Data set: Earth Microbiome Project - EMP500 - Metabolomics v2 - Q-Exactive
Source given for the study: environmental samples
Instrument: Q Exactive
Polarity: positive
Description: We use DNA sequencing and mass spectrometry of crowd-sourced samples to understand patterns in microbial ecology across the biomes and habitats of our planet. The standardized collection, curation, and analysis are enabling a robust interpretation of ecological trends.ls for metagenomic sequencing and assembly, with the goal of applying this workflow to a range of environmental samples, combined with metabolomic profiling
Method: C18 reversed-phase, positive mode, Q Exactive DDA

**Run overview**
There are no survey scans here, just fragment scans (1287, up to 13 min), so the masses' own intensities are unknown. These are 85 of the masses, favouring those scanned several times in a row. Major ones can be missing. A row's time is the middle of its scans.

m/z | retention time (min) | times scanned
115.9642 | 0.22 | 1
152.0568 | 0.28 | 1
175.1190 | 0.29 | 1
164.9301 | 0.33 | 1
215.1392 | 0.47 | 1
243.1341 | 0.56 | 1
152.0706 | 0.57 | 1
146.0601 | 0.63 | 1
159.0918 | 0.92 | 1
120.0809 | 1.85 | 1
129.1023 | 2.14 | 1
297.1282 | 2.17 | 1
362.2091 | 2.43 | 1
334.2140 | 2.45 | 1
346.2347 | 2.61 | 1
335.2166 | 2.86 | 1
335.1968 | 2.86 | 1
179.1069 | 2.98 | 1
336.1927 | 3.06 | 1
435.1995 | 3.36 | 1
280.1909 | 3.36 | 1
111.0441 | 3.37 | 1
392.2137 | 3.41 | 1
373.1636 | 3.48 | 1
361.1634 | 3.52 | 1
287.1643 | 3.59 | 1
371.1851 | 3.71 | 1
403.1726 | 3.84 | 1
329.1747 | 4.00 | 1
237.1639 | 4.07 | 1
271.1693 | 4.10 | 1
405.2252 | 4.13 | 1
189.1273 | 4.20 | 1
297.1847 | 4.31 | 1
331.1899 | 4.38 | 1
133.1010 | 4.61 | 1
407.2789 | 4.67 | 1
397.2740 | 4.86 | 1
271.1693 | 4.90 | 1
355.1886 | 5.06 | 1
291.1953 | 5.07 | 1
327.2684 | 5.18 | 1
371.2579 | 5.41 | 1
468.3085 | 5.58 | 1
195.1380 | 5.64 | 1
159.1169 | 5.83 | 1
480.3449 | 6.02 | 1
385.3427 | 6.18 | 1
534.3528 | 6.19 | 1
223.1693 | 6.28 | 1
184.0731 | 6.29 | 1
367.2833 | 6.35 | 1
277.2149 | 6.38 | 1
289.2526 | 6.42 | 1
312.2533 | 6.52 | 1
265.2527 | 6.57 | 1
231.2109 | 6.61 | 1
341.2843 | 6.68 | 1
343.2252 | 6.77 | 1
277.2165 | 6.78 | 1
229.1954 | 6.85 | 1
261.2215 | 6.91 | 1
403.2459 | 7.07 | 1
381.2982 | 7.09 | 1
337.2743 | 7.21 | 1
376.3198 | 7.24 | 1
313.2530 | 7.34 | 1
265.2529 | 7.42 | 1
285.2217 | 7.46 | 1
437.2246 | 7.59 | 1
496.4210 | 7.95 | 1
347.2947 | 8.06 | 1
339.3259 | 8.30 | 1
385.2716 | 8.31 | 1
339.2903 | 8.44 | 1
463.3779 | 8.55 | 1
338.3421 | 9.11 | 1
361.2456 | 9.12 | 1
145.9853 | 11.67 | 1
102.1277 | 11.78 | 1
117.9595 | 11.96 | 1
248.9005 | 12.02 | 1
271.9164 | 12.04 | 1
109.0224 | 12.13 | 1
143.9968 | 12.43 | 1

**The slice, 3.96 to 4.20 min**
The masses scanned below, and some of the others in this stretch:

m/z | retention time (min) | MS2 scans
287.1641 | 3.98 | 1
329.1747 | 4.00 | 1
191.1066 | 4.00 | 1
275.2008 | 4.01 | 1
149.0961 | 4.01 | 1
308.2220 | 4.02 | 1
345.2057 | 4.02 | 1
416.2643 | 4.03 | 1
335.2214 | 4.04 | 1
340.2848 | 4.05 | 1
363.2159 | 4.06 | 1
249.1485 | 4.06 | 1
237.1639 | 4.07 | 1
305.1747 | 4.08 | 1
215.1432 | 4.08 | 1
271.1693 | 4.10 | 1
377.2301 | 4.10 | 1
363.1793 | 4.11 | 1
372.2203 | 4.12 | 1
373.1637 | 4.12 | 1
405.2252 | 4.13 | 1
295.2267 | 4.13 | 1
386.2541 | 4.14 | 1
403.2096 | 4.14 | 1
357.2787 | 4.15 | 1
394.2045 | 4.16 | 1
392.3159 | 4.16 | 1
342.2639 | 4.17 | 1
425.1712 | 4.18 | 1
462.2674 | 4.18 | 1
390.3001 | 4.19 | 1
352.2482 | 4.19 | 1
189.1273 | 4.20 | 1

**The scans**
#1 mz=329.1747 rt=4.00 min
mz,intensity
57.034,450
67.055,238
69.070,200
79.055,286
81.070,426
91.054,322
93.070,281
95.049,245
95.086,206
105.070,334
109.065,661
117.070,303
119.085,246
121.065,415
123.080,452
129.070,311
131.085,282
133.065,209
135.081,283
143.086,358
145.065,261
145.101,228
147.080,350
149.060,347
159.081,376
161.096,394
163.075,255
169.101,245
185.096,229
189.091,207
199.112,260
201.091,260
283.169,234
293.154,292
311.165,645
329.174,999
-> Ion formula C20H25O4+; adduct and structure open.
Fragment ions:
- 329.174 C20H25O4+ (precursor)
- 311.165 C20H23O3+ (loss of H2O)
- 293.154 C20H21O2+ (loss of 2 H2O)
- 283.169 C19H23O2+ (loss of CH2O2)
- 201.091 C13H13O2+ (loss of C7H12O2)
- 199.112 C14H15O+ (loss of C6H10O3)
- 189.091 C12H13O2+ (loss of C8H12O2)
- 185.096 C13H13O+ (loss of C7H12O3)
- 169.101 C13H13+ (loss of C7H12O4)
- 163.075 C10H11O2+ (loss of C10H14O2)
- 161.096 C11H13O+ (loss of C9H12O3)
- 159.081 C11H11O+ (loss of C9H14O3)
- 149.060 C9H9O2+ (loss of C11H16O2)
- 147.080 C10H11O+ (loss of C10H14O3)
- 145.065 C10H9O+ (loss of C10H16O3)
- 143.086 C11H11+ (loss of C9H14O4)
- 135.081 C9H11O+ (loss of C11H14O3)
- 133.065 C9H9O+ (loss of C11H16O3)
- 129.070 C10H9+
- 123.080 C8H11O+
- 121.065 C8H9O+
- 119.085 C9H11+
- 117.070 C9H9+
- 109.065 C7H9O+
- 105.070 C8H9+
- 95.086 C7H11+
- 95.049 C6H7O+
- 93.070 C7H9+
- 91.054 C7H7+
- 81.070 C6H9+
- 79.055 C6H7+
- 69.070 C5H9+
- 67.055 C5H7+
- 57.034 C3H5O+

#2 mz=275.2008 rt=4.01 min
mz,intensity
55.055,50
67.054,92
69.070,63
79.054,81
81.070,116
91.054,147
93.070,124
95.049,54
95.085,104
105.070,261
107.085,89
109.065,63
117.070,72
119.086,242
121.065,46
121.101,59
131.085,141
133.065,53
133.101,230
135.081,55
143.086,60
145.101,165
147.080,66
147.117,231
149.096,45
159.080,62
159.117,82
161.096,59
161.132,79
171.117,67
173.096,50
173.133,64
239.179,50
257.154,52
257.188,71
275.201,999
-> Ion formula C18H27O2+; adduct and structure open.
Fragment ions:
- 275.201 C18H27O2+ (precursor)
- 239.179 C18H23+ (loss of 2 H2O)
- 173.133 C13H17+ (loss of C5H10O2)
- 173.096 C12H13O+ (loss of C6H14O)
- 171.117 C13H15+ (loss of C5H12O2)
- 161.132 C12H17+ (loss of C6H10O2)
- 161.096 C11H13O+ (loss of C7H14O)
- 159.080 C11H11O+ (loss of C7H16O)
- 149.096 C10H13O+ (loss of C8H14O)
- 147.080 C10H11O+ (loss of C8H16O)
- 143.086 C11H11+ (loss of C7H16O2)
- 135.081 C9H11O+ (loss of C9H16O)
- 133.065 C9H9O+ (loss of C9H18O)
- 121.065 C8H9O+ (loss of C10H18O)
- 119.086 C9H11+ (loss of C9H16O2)
- 117.070 C9H9+ (loss of C9H18O2)
- 109.065 C7H9O+ (loss of C11H18O)
- 107.085 C8H11+ (loss of C10H16O2)
- 105.070 C8H9+ (loss of C10H18O2)
- 95.085 C7H11+ (loss of C11H16O2)
- 95.049 C6H7O+ (loss of C12H20O)
- 93.070 C7H9+ (loss of C11H18O2)
- 91.054 C7H7+ (loss of C11H20O2)
- 81.070 C6H9+ (loss of C12H18O2)
- 79.054 C6H7+ (loss of C12H20O2)
- 69.070 C5H9+
- 67.054 C5H7+
- 55.055 C4H7+

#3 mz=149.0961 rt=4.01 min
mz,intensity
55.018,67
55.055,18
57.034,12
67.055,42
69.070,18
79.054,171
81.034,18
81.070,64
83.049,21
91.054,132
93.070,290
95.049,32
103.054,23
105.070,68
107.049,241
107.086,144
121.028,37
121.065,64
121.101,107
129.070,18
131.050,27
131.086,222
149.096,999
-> Ion formula C10H13O+; adduct and structure open.
Fragment ions:
- 149.096 C10H13O+ (precursor)
- 121.065 C8H9O+ (loss of C2H4)
- 107.086 C8H11+ (loss of C2H2O)
- 107.049 C7H7O+ (loss of C3H6)
- 105.070 C8H9+ (loss of C2H4O)
- 103.054 C8H7+ (loss of C2H6O)
- 95.049 C6H7O+ (loss of C4H6)
- 93.070 C7H9+ (loss of C3H4O)
- 91.054 C7H7+ (loss of C3H6O)
- 83.049 C5H7O+ (loss of C5H6)
- 81.070 C6H9+ (loss of C4H4O)
- 81.034 C5H5O+ (loss of C5H8)
- 79.054 C6H7+ (loss of C4H6O)
- 69.070 C5H9+ (loss of C5H4O)
- 67.055 C5H7+ (loss of C5H6O)
- 57.034 C3H5O+ (loss of C7H8)
- 55.055 C4H7+ (loss of C6H6O)
- 55.018 C3H3O+ (loss of C7H10)

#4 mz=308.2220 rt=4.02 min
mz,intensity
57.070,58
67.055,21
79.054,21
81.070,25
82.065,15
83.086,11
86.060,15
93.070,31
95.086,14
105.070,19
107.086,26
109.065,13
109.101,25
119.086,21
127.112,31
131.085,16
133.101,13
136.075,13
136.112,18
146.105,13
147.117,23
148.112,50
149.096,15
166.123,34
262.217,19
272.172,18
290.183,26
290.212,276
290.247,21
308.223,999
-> Ion formula C18H30NO3+; adduct and structure open.
Structure candidates for C18H29NO3 [M+H]+, most likely first:
- O=C(O)CC1(CN2CC3(CCCCC3)CC2=O)CCCCC1 0.10
- other 0.90
Fragment ions:
- 308.223 C18H30NO3+ (precursor)
- 290.212 C18H28NO2+ (loss of H2O)
- 262.217 C17H28NO+ (loss of CH2O2)
- 166.123 C10H16NO+ (loss of C8H14O2)
- 149.096 C10H13O+ (loss of C8H17NO2)
- 148.112 C10H14N+ (loss of C8H16O3)
- 136.112 C9H14N+ (loss of C9H16O3)
- 136.075 C8H10NO+ (loss of C10H20O2)
- 127.112 C8H15O+ (loss of C10H15NO2)
- 119.086 C9H11+ (loss of C9H19NO3)
- 109.101 C8H13+ (loss of C10H17NO3)
- 109.065 C7H9O+ (loss of C11H21NO2)
- 107.086 C8H11+
- 105.070 C8H9+
- 95.086 C7H11+
- 93.070 C7H9+
- 86.060 C4H8NO+
- 83.086 C6H11+
- 82.065 C5H8N+
- 81.070 C6H9+
- 79.054 C6H7+
- 67.055 C5H7+
- 57.070 C4H9+

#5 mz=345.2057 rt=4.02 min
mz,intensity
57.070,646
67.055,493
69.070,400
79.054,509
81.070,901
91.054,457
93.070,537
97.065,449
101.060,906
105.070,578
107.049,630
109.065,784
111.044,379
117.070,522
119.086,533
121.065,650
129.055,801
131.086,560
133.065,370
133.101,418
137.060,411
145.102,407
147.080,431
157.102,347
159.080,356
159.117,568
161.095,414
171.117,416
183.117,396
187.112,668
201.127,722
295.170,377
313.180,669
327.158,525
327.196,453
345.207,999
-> Ion formula C21H29O4+; adduct and structure open.
Fragment ions:
- 345.207 C21H29O4+ (precursor)
- 327.196 C21H27O3+ (loss of H2O)
- 313.180 C20H25O3+ (loss of CH4O)
- 295.170 C20H23O2+
- 201.127 C14H17O+ (loss of C7H12O3)
- 187.112 C13H15O+ (loss of C8H14O3)
- 183.117 C14H15+ (loss of C7H14O4)
- 171.117 C13H15+ (loss of C8H14O4)
- 161.095 C11H13O+ (loss of C10H16O3)
- 159.080 C11H11O+ (loss of C10H18O3)
- 157.102 C12H13+ (loss of C9H16O4)
- 147.080 C10H11O+ (loss of C11H18O3)
- 137.060 C8H9O2+
- 133.065 C9H9O+
- 129.055 C6H9O3+
- 121.065 C8H9O+
- 119.086 C9H11+
- 117.070 C9H9+
- 111.044 C6H7O2+
- 109.065 C7H9O+
- 107.049 C7H7O+
- 105.070 C8H9+
- 101.060 C5H9O2+
- 97.065 C6H9O+
- 93.070 C7H9+
- 91.054 C7H7+
- 81.070 C6H9+
- 79.054 C6H7+
- 69.070 C5H9+
- 67.055 C5H7+
- 57.070 C4H9+

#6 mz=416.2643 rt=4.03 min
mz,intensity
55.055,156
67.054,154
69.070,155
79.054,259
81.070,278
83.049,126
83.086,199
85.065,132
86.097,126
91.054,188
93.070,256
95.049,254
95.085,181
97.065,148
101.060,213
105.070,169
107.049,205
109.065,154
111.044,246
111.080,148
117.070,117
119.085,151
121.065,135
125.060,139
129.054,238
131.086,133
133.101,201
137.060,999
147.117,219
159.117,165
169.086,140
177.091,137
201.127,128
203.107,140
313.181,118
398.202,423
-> C21H38NO7+; most likely C21H34O7 as [M+NH4]+. No structure assigned.
Fragment ions:
- 313.181 C20H25O3+
- 203.107 C13H15O2+
- 201.127 C14H17O+
- 177.091 C11H13O2+
- 169.086 C9H13O3+
- 137.060 C8H9O2+
- 129.054 C6H9O3+
- 125.060 C7H9O2+
- 121.065 C8H9O+
- 119.085 C9H11+
- 117.070 C9H9+
- 111.080 C7H11O+
- 111.044 C6H7O2+
- 109.065 C7H9O+
- 107.049 C7H7O+
- 105.070 C8H9+
- 101.060 C5H9O2+
- 97.065 C6H9O+
- 95.085 C7H11+
- 95.049 C6H7O+
- 93.070 C7H9+
- 91.054 C7H7+
- 85.065 C5H9O+
- 83.086 C6H11+
- 83.049 C5H7O+
- 81.070 C6H9+
- 79.054 C6H7+
- 69.070 C5H9+
- 67.054 C5H7+
- 55.055 C4H7+

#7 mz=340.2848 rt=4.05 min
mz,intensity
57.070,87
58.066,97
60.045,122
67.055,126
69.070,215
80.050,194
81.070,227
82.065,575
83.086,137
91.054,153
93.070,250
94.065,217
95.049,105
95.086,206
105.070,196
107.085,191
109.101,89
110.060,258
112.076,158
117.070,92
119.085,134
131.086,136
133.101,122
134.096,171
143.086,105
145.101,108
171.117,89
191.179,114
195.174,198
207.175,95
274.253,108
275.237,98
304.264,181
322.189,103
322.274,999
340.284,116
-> Ion formula C20H38NO3+; adduct and structure open.
Fragment ions:
- 340.284 C20H38NO3+ (precursor)
- 322.274 C20H36NO2+ (loss of H2O)
- 304.264 C20H34NO+ (loss of 2 H2O)
- 275.237 C19H31O+
- 274.253 C19H32N+
- 207.175 C14H23O+ (loss of C6H15NO2)
- 195.174 C13H23O+ (loss of C7H15NO2)
- 191.179 C14H23+ (loss of C6H15NO3)
- 171.117 C13H15+
- 143.086 C11H11+
- 134.096 C9H12N+
- 119.085 C9H11+
- 117.070 C9H9+
- 112.076 C6H10NO+
- 110.060 C6H8NO+
- 109.101 C8H13+
- 107.085 C8H11+
- 105.070 C8H9+
- 95.086 C7H11+
- 95.049 C6H7O+
- 94.065 C6H8N+
- 93.070 C7H9+
- 91.054 C7H7+
- 83.086 C6H11+
- 82.065 C5H8N+
- 81.070 C6H9+
- 80.050 C5H6N+
- 69.070 C5H9+
- 67.055 C5H7+
- 60.045 C2H6NO+
- 58.066 C3H8N+
- 57.070 C4H9+

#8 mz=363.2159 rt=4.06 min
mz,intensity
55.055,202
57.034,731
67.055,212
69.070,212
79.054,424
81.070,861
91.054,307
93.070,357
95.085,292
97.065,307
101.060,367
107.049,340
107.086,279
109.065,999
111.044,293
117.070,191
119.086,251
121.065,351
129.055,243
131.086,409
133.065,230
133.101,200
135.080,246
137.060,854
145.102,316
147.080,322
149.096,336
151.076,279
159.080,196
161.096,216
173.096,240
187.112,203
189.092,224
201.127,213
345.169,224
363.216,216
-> C21H31O5+; most likely C21H30O5 as [M+H]+. No structure assigned.
Fragment ions:
- 363.216 C21H31O5+ (precursor)
- 201.127 C14H17O+ (loss of C7H14O4)
- 189.092 C12H13O2+ (loss of C9H18O3)
- 187.112 C13H15O+ (loss of C8H16O4)
- 173.096 C12H13O+ (loss of C9H18O4)
- 161.096 C11H13O+
- 159.080 C11H11O+
- 151.076 C9H11O2+
- 149.096 C10H13O+
- 147.080 C10H11O+
- 137.060 C8H9O2+
- 135.080 C9H11O+
- 133.065 C9H9O+
- 129.055 C6H9O3+
- 121.065 C8H9O+
- 119.086 C9H11+
- 117.070 C9H9+
- 111.044 C6H7O2+
- 109.065 C7H9O+
- 107.086 C8H11+
- 107.049 C7H7O+
- 101.060 C5H9O2+
- 97.065 C6H9O+
- 95.085 C7H11+
- 93.070 C7H9+
- 91.054 C7H7+
- 81.070 C6H9+
- 79.054 C6H7+
- 69.070 C5H9+
- 67.055 C5H7+
- 57.034 C3H5O+
- 55.055 C4H7+

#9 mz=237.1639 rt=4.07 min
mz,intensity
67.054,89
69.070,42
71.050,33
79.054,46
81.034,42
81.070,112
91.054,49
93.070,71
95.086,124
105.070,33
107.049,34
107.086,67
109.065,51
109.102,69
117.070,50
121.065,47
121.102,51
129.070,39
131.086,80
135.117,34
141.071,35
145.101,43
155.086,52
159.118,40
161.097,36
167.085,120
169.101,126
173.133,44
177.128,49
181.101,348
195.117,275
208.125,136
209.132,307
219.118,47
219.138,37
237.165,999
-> Ion formula C18H21+; adduct and structure open.
Fragment ions:
- 237.165 C18H21+ (precursor)
- 209.132 C16H17+ (loss of C2H4)
- 208.125 C16H16+•
- 195.117 C15H15+ (loss of C3H6)
- 181.101 C14H13+ (loss of C4H8)
- 173.133 C13H17+ (loss of C5H4)
- 169.101 C13H13+ (loss of C5H8)
- 167.085 C13H11+ (loss of C5H10)
- 155.086 C12H11+ (loss of C6H10)
- 141.071 C11H9+ (loss of C7H12)
- 129.070 C10H9+ (loss of C8H12)
- 117.070 C9H9+ (loss of C9H12)
- 109.102 C8H13+ (loss of C10H8)
- 107.086 C8H11+ (loss of C10H10)
- 105.070 C8H9+ (loss of C10H12)
- 95.086 C7H11+ (loss of C11H10)
- 93.070 C7H9+ (loss of C11H12)
- 91.054 C7H7+ (loss of C11H14)
- 81.070 C6H9+ (loss of C12H12)
- 79.054 C6H7+ (loss of C12H14)
- 69.070 C5H9+ (loss of C13H12)
- 67.054 C5H7+ (loss of C13H14)

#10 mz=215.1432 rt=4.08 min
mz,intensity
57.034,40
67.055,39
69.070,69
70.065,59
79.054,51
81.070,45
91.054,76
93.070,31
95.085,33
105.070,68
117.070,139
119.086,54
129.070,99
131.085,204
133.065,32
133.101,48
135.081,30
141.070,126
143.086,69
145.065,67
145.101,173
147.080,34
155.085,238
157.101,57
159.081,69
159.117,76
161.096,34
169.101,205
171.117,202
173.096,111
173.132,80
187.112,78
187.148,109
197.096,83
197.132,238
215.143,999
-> Precursor ion composition C15H19O+; no structure assigned.
Fragment ions:
- 215.143 C15H19O+ (precursor)
- 197.132 C15H17+ (loss of H2O)
- 187.148 C14H19+ (loss of CO)
- 187.112 C13H15O+ (loss of C2H4)
- 173.132 C13H17+ (loss of C2H2O)
- 173.096 C12H13O+ (loss of C3H6)
- 171.117 C13H15+ (loss of C2H4O)
- 169.101 C13H13+ (loss of C2H6O)
- 161.096 C11H13O+ (loss of C4H6)
- 159.081 C11H11O+ (loss of C4H8)
- 157.101 C12H13+ (loss of C3H6O)
- 155.085 C12H11+ (loss of C3H8O)
- 147.080 C10H11O+ (loss of C5H8)
- 145.065 C10H9O+ (loss of C5H10)
- 143.086 C11H11+ (loss of C4H8O)
- 141.070 C11H9+ (loss of C4H10O)
- 135.081 C9H11O+ (loss of C6H8)
- 133.065 C9H9O+ (loss of C6H10)
- 129.070 C10H9+ (loss of C5H10O)
- 119.086 C9H11+ (loss of C6H8O)
- 117.070 C9H9+ (loss of C6H10O)
- 105.070 C8H9+ (loss of C7H10O)
- 95.085 C7H11+ (loss of C8H8O)
- 93.070 C7H9+ (loss of C8H10O)
- 91.054 C7H7+ (loss of C8H12O)
- 81.070 C6H9+ (loss of C9H10O)
- 79.054 C6H7+ (loss of C9H12O)
- 69.070 C5H9+ (loss of C10H10O)
- 67.055 C5H7+ (loss of C10H12O)
- 57.034 C3H5O+ (loss of C12H14)

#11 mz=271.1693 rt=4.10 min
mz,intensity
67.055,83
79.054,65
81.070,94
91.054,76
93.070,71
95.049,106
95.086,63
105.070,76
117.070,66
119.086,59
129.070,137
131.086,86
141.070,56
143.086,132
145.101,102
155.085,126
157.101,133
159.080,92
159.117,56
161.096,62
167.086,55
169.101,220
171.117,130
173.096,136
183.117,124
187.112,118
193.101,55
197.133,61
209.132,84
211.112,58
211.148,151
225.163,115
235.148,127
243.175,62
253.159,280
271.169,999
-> Ion formula C18H23O2+; adduct and structure open.
Fragment ions:
- 271.169 C18H23O2+ (precursor)
- 253.159 C18H21O+ (loss of H2O)
- 243.175 C17H23O+ (loss of CO)
- 235.148 C18H19+ (loss of 2 H2O)
- 225.163 C17H21+ (loss of CH2O2)
- 211.148 C16H19+ (loss of C2H4O2)
- 211.112 C15H15O+ (loss of C3H8O)
- 209.132 C16H17+ (loss of C2H6O2)
- 197.133 C15H17+ (loss of C3H6O2)
- 193.101 C15H13+
- 187.112 C13H15O+ (loss of C5H8O)
- 183.117 C14H15+ (loss of C4H8O2)
- 173.096 C12H13O+ (loss of C6H10O)
- 171.117 C13H15+ (loss of C5H8O2)
- 169.101 C13H13+ (loss of C5H10O2)
- 167.086 C13H11+ (loss of C5H12O2)
- 161.096 C11H13O+ (loss of C7H10O)
- 159.080 C11H11O+ (loss of C7H12O)
- 157.101 C12H13+ (loss of C6H10O2)
- 155.085 C12H11+ (loss of C6H12O2)
- 143.086 C11H11+ (loss of C7H12O2)
- 141.070 C11H9+ (loss of C7H14O2)
- 129.070 C10H9+ (loss of C8H14O2)
- 119.086 C9H11+ (loss of C9H12O2)
- 117.070 C9H9+ (loss of C9H14O2)
- 105.070 C8H9+ (loss of C10H14O2)
- 95.086 C7H11+ (loss of C11H12O2)
- 95.049 C6H7O+ (loss of C12H16O)
- 93.070 C7H9+ (loss of C11H14O2)
- 91.054 C7H7+ (loss of C11H16O2)
- 81.070 C6H9+ (loss of C12H14O2)
- 79.054 C6H7+ (loss of C12H16O2)
- 67.055 C5H7+

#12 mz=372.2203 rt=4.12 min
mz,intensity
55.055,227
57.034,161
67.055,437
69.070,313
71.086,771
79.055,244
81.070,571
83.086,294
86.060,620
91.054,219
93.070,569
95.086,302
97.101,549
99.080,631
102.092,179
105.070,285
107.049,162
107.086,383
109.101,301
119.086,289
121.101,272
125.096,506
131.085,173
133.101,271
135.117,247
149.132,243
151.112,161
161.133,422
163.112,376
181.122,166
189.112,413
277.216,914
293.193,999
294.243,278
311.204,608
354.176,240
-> Level 4: C19H33NO4S | [M+H]+.
Fragment ions:
- 311.204 C18H31O2S+ (loss of CH3NO2)
- 294.243 C18H32NO2+ (loss of CH2O2S)
- 293.193 C18H29OS+ (loss of CH5NO3)
- 277.216 C18H29O2+ (loss of CH5NO2S)
- 189.112 C9H17O4+ (loss of C10H17NS)
- 181.122 C11H17O2+ (loss of C8H17NO2S)
- 163.112 C11H15O+
- 161.133 C12H17+
- 151.112 C10H15O+
- 149.132 C11H17+
- 125.096 C8H13O+
- 119.086 C9H11+
- 109.101 C8H13+
- 107.086 C8H11+
- 107.049 C7H7O+
- 105.070 C8H9+
- 102.092 C5H12NO+
- 99.080 C6H11O+
- 97.101 C7H13+
- 95.086 C7H11+
- 93.070 C7H9+
- 91.054 C7H7+
- 86.060 C4H8NO+
- 83.086 C6H11+
- 81.070 C6H9+
- 79.055 C6H7+
- 71.086 C5H11+
- 69.070 C5H9+
- 67.055 C5H7+
- 57.034 C3H5O+
- 55.055 C4H7+

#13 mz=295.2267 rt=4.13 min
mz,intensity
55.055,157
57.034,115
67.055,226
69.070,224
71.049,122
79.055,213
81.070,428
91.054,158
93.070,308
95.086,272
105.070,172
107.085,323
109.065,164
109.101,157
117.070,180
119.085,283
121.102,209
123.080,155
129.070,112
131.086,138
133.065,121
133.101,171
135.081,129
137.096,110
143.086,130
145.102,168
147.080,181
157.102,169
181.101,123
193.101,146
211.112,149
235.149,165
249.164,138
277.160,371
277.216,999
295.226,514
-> Ion formula C18H31O3+; adduct and structure open.
Fragment ions:
- 295.226 C18H31O3+ (precursor)
- 277.216 C18H29O2+ (loss of H2O)
- 157.102 C12H13+
- 147.080 C10H11O+
- 143.086 C11H11+
- 137.096 C9H13O+ (loss of C9H18O2)
- 135.081 C9H11O+ (loss of C9H20O2)
- 133.065 C9H9O+
- 129.070 C10H9+
- 123.080 C8H11O+ (loss of C10H20O2)
- 119.085 C9H11+ (loss of C9H20O3)
- 117.070 C9H9+
- 109.101 C8H13+ (loss of C10H18O3)
- 109.065 C7H9O+ (loss of C11H22O2)
- 107.085 C8H11+ (loss of C10H20O3)
- 105.070 C8H9+ (loss of C10H22O3)
- 95.086 C7H11+
- 93.070 C7H9+
- 91.054 C7H7+
- 81.070 C6H9+
- 79.055 C6H7+
- 71.049 C4H7O+
- 69.070 C5H9+
- 67.055 C5H7+
- 57.034 C3H5O+
- 55.055 C4H7+

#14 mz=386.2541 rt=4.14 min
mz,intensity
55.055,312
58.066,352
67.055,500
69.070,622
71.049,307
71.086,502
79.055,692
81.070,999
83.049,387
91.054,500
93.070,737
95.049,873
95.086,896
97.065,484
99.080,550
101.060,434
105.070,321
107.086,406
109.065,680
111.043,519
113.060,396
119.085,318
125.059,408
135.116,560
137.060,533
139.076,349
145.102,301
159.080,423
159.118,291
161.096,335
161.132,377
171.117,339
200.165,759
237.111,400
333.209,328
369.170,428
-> Ion formula C20H36NO6+; adduct and structure open.
Fragment ions:
- 200.165 C11H22NO2+ (loss of C9H14O4)
- 171.117 C13H15+
- 161.132 C12H17+
- 161.096 C11H13O+
- 159.080 C11H11O+
- 139.076 C8H11O2+
- 137.060 C8H9O2+
- 125.059 C7H9O2+
- 119.085 C9H11+
- 113.060 C6H9O2+
- 111.043 C6H7O2+
- 109.065 C7H9O+
- 107.086 C8H11+
- 105.070 C8H9+
- 101.060 C5H9O2+
- 99.080 C6H11O+
- 97.065 C6H9O+
- 95.086 C7H11+
- 95.049 C6H7O+
- 93.070 C7H9+
- 91.054 C7H7+
- 83.049 C5H7O+
- 81.070 C6H9+
- 79.055 C6H7+
- 71.086 C5H11+
- 71.049 C4H7O+
- 69.070 C5H9+
- 67.055 C5H7+
- 55.055 C4H7+

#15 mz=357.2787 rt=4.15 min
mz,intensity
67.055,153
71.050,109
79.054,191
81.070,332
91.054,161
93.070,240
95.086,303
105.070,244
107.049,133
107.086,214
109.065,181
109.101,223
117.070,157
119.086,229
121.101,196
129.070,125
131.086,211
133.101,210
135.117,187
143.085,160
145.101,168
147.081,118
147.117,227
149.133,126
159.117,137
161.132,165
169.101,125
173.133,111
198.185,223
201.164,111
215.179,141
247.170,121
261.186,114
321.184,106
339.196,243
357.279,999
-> Ion formula C24H37O2+; adduct and structure open.
Fragment ions:
- 357.279 C24H37O2+ (precursor)
- 261.186 C17H25O2+ (loss of C7H12)
- 247.170 C16H23O2+ (loss of C8H14)
- 215.179 C16H23+ (loss of C8H14O2)
- 201.164 C15H21+ (loss of C9H16O2)
- 173.133 C13H17+ (loss of C11H20O2)
- 169.101 C13H13+ (loss of C11H24O2)
- 161.132 C12H17+ (loss of C12H20O2)
- 149.133 C11H17+
- 147.081 C10H11O+
- 143.085 C11H11+
- 129.070 C10H9+
- 119.086 C9H11+
- 117.070 C9H9+
- 109.101 C8H13+
- 109.065 C7H9O+
- 107.086 C8H11+
- 107.049 C7H7O+
- 105.070 C8H9+
- 95.086 C7H11+
- 93.070 C7H9+
- 91.054 C7H7+
- 81.070 C6H9+
- 79.054 C6H7+
- 71.050 C4H7O+
- 67.055 C5H7+

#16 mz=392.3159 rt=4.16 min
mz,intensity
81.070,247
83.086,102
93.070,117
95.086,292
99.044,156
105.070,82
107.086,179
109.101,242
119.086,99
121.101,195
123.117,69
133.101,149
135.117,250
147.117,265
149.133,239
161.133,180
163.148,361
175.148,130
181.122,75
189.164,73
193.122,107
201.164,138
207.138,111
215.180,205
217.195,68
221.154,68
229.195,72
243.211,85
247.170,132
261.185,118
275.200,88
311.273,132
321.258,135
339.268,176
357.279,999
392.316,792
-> Ion formula C24H42NO3+; adduct and structure open.
Fragment ions:
- 392.316 C24H42NO3+ (precursor)
- 357.279 C24H37O2+ (loss of H2O + NH3)
- 339.268 C24H35O+ (loss of 2 H2O + NH3)
- 321.258 C24H33+
- 311.273 C23H35+
- 275.200 C18H27O2+ (loss of C6H15NO)
- 261.185 C17H25O2+ (loss of C7H17NO)
- 247.170 C16H23O2+ (loss of C8H19NO)
- 243.211 C18H27+ (loss of C6H15NO3)
- 229.195 C17H25+ (loss of C7H17NO3)
- 221.154 C14H21O2+ (loss of C10H21NO)
- 217.195 C16H25+ (loss of C8H17NO3)
- 215.180 C16H23+ (loss of C8H19NO3)
- 207.138 C13H19O2+ (loss of C11H23NO)
- 201.164 C15H21+ (loss of C9H21NO3)
- 193.122 C12H17O2+ (loss of C12H25NO)
- 189.164 C14H21+
- 181.122 C11H17O2+
- 175.148 C13H19+
- 163.148 C12H19+
- 161.133 C12H17+
- 149.133 C11H17+
- 123.117 C9H15+
- 119.086 C9H11+
- 109.101 C8H13+
- 107.086 C8H11+
- 105.070 C8H9+
- 99.044 C5H7O2+
- 95.086 C7H11+
- 93.070 C7H9+
- 83.086 C6H11+
- 81.070 C6H9+

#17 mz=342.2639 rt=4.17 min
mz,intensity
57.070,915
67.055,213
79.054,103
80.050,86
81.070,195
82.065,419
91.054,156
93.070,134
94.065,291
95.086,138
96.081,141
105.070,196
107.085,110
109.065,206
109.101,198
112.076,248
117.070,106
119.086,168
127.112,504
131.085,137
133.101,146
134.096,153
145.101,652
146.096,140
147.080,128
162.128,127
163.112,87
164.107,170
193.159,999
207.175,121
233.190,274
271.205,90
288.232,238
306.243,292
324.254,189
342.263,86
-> Ion formula C19H36NO4+; adduct and structure open.
Fragment ions:
- 342.263 C19H36NO4+ (precursor)
- 324.254 C19H34NO3+ (loss of H2O)
- 306.243 C19H32NO2+ (loss of 2 H2O)
- 288.232 C19H30NO+ (loss of 3 H2O)
- 271.205 C19H27O+
- 233.190 C16H25O+
- 207.175 C14H23O+ (loss of C5H13NO3)
- 193.159 C13H21O+ (loss of C6H15NO3)
- 164.107 C10H14NO+
- 163.112 C11H15O+
- 162.128 C11H16N+
- 147.080 C10H11O+
- 146.096 C10H12N+
- 134.096 C9H12N+
- 127.112 C8H15O+
- 119.086 C9H11+
- 117.070 C9H9+
- 112.076 C6H10NO+
- 109.101 C8H13+
- 109.065 C7H9O+
- 107.085 C8H11+
- 105.070 C8H9+
- 96.081 C6H10N+
- 95.086 C7H11+
- 94.065 C6H8N+
- 93.070 C7H9+
- 91.054 C7H7+
- 82.065 C5H8N+
- 81.070 C6H9+
- 80.050 C5H6N+
- 79.054 C6H7+
- 67.055 C5H7+
- 57.070 C4H9+

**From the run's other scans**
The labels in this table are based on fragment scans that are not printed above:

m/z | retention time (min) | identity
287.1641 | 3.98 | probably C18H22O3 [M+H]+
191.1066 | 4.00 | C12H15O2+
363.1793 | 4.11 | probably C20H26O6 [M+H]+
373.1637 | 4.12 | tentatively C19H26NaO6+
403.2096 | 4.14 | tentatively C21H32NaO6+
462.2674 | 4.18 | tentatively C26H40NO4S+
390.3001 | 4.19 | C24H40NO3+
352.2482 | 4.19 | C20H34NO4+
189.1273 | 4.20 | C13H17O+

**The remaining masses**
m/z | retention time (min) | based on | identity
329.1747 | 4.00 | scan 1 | C20H25O4+
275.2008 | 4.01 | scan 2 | C18H27O2+
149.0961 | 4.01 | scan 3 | C10H13O+
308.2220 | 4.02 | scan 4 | C18H30NO3+
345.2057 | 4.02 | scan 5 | C21H29O4+
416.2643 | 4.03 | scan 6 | probably C21H34O7 [M+NH4]+
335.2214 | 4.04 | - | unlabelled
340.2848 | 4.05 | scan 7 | C20H38NO3+
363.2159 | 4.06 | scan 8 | probably C21H30O5 [M+H]+
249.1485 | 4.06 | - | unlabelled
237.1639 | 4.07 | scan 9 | C18H21+
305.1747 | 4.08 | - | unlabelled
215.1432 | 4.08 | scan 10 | C15H19O+
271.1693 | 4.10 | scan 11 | C18H23O2+
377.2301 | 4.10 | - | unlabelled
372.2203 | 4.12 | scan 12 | probably C19H33NO4S [M+H]+
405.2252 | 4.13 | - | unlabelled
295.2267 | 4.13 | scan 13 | C18H31O3+
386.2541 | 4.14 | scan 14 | C20H36NO6+
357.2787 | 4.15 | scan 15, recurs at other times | C24H37O2+ (perhaps background, or a peak's tail)
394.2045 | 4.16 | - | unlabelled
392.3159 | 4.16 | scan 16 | C24H42NO3+
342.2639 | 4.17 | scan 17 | C19H36NO4+
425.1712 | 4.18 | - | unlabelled